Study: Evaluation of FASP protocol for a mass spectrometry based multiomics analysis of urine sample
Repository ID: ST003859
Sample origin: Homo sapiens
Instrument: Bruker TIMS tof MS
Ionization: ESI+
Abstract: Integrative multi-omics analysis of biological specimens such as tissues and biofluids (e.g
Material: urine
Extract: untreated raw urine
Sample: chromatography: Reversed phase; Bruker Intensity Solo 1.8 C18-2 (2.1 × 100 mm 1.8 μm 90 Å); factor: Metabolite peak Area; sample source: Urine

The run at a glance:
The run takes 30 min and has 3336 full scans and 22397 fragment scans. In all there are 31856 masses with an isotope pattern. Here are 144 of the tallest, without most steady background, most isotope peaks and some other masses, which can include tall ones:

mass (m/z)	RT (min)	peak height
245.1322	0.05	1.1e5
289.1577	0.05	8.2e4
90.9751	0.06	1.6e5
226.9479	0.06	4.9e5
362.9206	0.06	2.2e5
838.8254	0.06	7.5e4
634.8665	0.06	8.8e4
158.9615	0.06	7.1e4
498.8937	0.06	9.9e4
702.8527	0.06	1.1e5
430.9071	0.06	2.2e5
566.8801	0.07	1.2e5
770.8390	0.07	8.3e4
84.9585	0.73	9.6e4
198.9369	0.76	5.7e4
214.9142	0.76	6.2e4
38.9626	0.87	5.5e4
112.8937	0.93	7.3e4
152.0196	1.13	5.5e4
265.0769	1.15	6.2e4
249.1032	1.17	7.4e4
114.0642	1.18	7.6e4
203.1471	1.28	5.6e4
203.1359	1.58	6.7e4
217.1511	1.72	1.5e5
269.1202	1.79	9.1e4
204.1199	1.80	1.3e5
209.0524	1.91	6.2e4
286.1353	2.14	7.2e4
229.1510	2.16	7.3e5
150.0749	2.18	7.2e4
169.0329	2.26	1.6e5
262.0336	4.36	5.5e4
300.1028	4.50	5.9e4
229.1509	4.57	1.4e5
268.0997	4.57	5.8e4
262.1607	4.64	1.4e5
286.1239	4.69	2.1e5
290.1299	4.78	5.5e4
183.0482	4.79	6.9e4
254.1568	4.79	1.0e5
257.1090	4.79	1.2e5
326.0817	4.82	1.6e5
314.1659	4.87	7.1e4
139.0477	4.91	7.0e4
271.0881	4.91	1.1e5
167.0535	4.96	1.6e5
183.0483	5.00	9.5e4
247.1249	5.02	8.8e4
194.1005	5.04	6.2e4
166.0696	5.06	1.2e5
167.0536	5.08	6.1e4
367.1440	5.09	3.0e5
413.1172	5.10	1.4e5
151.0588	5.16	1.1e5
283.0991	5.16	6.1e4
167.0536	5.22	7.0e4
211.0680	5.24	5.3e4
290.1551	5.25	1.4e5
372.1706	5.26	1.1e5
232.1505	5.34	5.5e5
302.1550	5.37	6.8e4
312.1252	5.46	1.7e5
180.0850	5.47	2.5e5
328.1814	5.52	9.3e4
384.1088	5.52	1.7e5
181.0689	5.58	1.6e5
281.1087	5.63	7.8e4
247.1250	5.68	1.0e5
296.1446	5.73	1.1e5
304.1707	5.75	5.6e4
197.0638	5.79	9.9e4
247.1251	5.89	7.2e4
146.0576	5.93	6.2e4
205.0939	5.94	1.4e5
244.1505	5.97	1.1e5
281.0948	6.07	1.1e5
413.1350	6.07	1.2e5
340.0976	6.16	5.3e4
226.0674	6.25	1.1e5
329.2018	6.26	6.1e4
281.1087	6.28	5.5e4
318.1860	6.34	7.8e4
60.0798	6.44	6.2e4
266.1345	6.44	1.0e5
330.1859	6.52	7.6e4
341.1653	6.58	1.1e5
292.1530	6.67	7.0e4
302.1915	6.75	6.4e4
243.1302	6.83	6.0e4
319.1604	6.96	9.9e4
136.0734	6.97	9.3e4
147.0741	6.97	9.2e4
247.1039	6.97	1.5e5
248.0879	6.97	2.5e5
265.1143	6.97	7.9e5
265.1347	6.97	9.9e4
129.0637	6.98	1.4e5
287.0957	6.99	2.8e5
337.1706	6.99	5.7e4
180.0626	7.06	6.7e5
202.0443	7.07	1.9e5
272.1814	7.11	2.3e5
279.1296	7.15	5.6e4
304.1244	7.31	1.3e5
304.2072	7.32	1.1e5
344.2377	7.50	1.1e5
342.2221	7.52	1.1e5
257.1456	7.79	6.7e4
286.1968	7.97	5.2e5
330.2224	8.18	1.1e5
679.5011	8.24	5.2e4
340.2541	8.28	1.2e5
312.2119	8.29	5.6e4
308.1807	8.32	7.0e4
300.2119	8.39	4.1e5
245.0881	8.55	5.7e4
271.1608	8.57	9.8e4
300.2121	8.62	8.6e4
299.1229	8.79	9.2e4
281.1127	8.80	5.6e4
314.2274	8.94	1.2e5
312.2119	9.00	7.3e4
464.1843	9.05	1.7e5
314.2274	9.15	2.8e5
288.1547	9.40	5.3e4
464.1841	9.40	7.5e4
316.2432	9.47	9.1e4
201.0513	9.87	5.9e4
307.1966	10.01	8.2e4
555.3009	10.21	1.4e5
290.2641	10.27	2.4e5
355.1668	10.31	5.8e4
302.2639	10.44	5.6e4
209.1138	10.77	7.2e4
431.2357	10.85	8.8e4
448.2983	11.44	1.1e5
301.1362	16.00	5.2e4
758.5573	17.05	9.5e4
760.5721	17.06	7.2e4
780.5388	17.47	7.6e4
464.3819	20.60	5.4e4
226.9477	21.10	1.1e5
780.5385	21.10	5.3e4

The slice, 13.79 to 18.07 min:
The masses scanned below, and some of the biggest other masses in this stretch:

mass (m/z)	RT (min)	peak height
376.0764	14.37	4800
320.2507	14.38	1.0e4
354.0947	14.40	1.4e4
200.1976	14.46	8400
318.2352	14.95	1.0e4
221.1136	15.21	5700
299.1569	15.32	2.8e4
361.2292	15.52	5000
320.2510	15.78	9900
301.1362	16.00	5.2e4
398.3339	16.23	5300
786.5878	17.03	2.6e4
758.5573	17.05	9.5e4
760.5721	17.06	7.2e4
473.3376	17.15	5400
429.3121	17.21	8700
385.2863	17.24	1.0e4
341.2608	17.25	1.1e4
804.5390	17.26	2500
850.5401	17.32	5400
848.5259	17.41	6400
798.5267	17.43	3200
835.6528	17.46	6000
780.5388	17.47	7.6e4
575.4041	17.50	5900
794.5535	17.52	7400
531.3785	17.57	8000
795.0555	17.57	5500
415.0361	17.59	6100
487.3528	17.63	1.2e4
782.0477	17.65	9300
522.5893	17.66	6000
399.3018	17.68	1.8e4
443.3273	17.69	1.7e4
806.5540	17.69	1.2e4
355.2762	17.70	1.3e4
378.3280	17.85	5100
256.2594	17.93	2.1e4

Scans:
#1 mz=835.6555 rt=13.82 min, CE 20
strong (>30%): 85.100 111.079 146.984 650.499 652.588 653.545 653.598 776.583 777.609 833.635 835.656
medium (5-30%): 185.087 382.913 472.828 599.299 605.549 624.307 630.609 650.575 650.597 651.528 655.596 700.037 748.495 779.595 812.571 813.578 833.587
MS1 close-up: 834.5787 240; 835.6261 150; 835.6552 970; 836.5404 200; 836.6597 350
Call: A weak lead: SM 42:2;O2, C47H93N2O6P, [M+Na]+. This scan alone may not settle the call.
Annotated peaks: m/z 85.100 C6H13+ | m/z 146.984 C4H4O4P+ | m/z 185.087 C6H14N2NaO3+ | m/z 776.583 C44H84NNaO6P+ (loss of C3H9N) | m/z 777.609 C45H87NaO6P+ (loss of C2H6N2) | m/z 779.595 C43H85N2NaO6P+ (loss of C4H8) | m/z 835.656 precursor

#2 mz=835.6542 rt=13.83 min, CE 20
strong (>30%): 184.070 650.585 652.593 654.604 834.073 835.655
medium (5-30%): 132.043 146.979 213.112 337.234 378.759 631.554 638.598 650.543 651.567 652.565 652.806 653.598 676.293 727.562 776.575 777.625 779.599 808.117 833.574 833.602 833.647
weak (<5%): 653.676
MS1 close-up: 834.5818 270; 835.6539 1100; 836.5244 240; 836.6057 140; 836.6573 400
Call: Tentative composition C47H93N2NaO6P+. This scan alone may not settle the call.
Annotated peaks: m/z 132.043 C8H6NO+ | m/z 650.543 C36H77NO6P+ | m/z 727.562 C39H81N2NaO6P+ | m/z 779.599 C43H85N2NaO6P+ (loss of C4H8) | m/z 835.655 precursor

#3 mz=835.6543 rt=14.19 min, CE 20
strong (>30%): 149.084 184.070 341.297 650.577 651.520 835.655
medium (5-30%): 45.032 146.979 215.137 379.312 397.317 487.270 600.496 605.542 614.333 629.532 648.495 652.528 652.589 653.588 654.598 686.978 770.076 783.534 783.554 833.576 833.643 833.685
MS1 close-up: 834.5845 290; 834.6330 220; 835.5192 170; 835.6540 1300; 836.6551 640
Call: Tentative composition C47H93N2NaO6P+. This ion alone may not settle the call.
Annotated peaks: m/z 45.032 C2H5O+ | m/z 835.655 precursor

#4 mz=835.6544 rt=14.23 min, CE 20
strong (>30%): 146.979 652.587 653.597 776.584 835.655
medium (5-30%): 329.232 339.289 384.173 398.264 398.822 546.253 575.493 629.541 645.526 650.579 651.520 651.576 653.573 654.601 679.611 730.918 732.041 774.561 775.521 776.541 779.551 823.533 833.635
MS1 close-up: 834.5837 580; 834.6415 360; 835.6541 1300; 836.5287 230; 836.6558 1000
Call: A weak lead: SM 42:2;O2, C47H93N2O6P, [M+Na]+. This ion alone may not settle the call.
Annotated peaks: m/z 776.584 C44H84NNaO6P+ (loss of C3H9N) | m/z 835.655 precursor

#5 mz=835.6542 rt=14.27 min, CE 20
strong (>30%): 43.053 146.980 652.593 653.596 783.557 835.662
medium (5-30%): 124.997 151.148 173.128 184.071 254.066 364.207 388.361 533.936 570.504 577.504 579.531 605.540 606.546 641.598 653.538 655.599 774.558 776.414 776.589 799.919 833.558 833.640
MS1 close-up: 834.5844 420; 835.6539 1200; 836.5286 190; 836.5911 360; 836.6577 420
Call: Probably SM 42:2;O2, C47H93N2O6P, as [M+Na]+. This ion alone may not settle the call.
Annotated peaks: m/z 43.053 C3H7+ | m/z 151.148 C11H19+ | m/z 776.589 C44H84NNaO6P+ (loss of C3H9N) | m/z 835.662 precursor

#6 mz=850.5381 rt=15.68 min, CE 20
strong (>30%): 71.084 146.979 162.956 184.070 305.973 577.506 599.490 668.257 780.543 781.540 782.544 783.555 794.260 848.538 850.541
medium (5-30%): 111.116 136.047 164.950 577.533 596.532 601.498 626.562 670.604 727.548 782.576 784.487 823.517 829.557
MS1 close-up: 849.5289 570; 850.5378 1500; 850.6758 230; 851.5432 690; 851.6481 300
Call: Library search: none. Formula: undetermined. Small ions: 111.116 C8H15+, 71.084 C5H11+.

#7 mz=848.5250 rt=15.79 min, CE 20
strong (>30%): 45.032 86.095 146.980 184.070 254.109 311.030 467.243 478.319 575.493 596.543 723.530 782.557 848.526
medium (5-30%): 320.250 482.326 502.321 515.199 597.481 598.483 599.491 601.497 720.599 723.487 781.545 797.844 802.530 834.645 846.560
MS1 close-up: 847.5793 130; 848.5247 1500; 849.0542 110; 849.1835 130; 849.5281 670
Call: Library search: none. Formula: undetermined. Small ions: 86.095 C5H12N+, 45.032 C2H5O+.

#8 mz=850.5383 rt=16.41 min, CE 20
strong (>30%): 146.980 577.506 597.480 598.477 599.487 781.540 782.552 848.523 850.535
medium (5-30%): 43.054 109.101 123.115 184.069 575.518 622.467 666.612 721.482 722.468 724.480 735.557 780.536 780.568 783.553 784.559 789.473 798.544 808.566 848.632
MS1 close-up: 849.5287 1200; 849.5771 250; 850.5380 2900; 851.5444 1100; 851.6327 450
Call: Tentative composition C48H78NNaO8P+. This ion alone may not settle the call.

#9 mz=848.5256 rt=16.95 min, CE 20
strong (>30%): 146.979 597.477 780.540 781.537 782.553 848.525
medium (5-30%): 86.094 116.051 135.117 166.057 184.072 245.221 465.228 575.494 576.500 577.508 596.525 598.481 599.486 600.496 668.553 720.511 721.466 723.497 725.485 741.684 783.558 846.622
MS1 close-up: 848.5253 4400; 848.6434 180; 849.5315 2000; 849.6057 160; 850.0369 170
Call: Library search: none. Formula: undetermined. Small ions: 135.117 C10H15+, 86.094 C5H12N+.

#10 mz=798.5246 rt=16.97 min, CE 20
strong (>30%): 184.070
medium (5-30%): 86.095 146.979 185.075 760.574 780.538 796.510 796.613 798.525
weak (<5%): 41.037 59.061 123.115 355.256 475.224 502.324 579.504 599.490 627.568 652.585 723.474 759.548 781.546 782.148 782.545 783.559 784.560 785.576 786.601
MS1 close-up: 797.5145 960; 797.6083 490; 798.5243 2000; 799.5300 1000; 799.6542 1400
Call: A weak lead: PS 37:4, C43H76NO10P, [M+H]+. This spectrum alone may not be enough to confirm it.
Annotated peaks: m/z 86.095 C5H12N+ | m/z 184.070 C5H15NO4P+ | m/z 627.568 C42H75O3+ | m/z 798.525 precursor

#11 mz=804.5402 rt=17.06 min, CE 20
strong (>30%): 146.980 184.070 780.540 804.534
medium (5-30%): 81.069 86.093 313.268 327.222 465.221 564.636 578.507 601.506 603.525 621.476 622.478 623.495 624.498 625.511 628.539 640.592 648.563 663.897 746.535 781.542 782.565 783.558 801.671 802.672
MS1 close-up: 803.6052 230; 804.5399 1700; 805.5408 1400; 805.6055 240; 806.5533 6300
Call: The ion is C46H79NO8P+. This scan alone may not settle the call.

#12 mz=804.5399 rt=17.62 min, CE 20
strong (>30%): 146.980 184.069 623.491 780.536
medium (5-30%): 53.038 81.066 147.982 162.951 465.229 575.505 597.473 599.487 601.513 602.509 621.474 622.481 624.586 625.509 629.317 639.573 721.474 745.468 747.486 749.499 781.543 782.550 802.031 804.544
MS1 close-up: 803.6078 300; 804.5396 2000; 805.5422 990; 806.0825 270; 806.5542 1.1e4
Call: Tentative composition C46H79NO8P+. This scan alone may not settle the call.

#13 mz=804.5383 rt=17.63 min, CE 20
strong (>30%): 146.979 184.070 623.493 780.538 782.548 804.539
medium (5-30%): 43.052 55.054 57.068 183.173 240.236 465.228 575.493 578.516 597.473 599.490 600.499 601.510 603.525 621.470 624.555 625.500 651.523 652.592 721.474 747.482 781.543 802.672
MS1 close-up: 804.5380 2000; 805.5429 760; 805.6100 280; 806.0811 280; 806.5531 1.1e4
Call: Tentative composition C46H79NO8P+. This scan alone may not settle the call.

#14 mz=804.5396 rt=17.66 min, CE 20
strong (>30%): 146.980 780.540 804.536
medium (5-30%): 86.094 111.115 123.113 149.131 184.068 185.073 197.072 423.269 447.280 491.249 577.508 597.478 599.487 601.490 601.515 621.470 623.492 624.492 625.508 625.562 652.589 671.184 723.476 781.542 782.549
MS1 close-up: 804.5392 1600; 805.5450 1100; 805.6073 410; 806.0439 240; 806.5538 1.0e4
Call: A weak lead: PC 36:4, C44H80NO8P, [M+Na]+. This scan alone may not settle the call.
Annotated peaks: m/z 86.094 C5H12N+ | m/z 111.115 C8H15+ | m/z 146.980 C2H5NaO4P+ | m/z 491.249 C25H41NaO6P+ | m/z 625.562 C39H78O3P+

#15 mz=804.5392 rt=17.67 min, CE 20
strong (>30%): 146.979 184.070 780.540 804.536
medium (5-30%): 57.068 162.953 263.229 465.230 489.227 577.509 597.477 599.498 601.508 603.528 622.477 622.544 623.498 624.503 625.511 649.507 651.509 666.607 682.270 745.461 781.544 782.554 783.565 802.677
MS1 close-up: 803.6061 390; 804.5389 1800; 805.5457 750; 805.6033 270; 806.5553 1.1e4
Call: Tentative composition C46H79NO8P+. This scan alone may not settle the call.
Annotated peaks: m/z 57.068 C4H9+ | m/z 184.070 C5H15NO4P+ | m/z 624.503 C37H71NO4P+

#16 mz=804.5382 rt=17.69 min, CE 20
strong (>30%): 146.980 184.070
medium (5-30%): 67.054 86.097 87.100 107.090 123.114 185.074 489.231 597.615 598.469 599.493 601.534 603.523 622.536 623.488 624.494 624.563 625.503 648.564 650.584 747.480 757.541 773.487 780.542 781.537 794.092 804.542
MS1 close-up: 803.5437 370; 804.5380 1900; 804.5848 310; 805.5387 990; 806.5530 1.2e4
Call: Tentative composition C46H79NO8P+. This scan alone may not settle the call.

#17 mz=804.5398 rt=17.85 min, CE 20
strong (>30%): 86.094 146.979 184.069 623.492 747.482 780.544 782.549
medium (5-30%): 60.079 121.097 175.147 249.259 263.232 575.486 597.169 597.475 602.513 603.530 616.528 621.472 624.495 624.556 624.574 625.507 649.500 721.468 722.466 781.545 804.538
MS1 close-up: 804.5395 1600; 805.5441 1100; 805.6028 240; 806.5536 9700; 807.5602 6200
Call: Tentative composition C46H79NO8P+. This scan alone may not settle the call.

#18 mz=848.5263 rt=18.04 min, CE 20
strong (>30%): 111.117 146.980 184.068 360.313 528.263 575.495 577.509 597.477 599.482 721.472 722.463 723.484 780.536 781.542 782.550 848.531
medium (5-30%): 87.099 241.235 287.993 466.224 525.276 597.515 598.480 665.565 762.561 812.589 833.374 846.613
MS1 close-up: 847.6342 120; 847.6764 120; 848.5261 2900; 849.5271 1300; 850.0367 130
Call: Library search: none. Formula: undetermined. Small ions: 111.117 C8H15+.

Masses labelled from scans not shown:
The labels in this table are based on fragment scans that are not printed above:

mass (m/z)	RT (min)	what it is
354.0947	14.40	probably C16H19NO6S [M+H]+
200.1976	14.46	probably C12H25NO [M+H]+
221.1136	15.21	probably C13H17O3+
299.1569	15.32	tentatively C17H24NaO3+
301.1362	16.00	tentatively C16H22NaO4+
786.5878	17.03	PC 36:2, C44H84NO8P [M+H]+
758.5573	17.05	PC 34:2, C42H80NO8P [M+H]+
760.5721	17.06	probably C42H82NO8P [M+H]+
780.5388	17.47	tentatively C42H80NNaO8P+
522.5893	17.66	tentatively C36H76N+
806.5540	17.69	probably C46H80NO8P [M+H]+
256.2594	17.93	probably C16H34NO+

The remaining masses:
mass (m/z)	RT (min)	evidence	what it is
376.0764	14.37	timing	probably [M+Na]+ of the molecule that gives 354.0947 (C16H19NO6S)
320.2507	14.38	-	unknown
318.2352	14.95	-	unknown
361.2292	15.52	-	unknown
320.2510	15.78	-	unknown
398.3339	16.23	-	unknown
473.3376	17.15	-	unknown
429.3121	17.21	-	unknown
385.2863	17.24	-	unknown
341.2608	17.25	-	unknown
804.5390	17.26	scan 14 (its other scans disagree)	tentatively PC 36:4, C44H80NO8P [M+Na]+
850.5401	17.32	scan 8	tentatively C48H78NNaO8P+
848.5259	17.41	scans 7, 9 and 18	unknown
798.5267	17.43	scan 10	tentatively PS 37:4, C43H76NO10P [M+H]+
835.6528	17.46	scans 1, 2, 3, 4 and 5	likely SM 42:2;O2, C47H93N2O6P [M+Na]+
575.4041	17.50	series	probably an ethoxylated polymer, in a series with steps of C2H4O
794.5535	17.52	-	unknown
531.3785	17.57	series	probably an ethoxylated polymer, in a series with steps of C2H4O
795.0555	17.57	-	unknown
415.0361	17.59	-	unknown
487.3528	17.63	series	probably an ethoxylated polymer, in a series with steps of C2H4O
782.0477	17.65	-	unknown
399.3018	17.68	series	probably an ethoxylated polymer, in a series with steps of C2H4O
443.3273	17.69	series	probably an ethoxylated polymer, in a series with steps of C2H4O
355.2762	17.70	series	probably an ethoxylated polymer, in a series with steps of C2H4O
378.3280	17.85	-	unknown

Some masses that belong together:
- At 14.40 min, 2 masses probably come from one molecule, C16H19NO6S: 354.0947 [M+H]+ and 376.0764 [M+Na]+.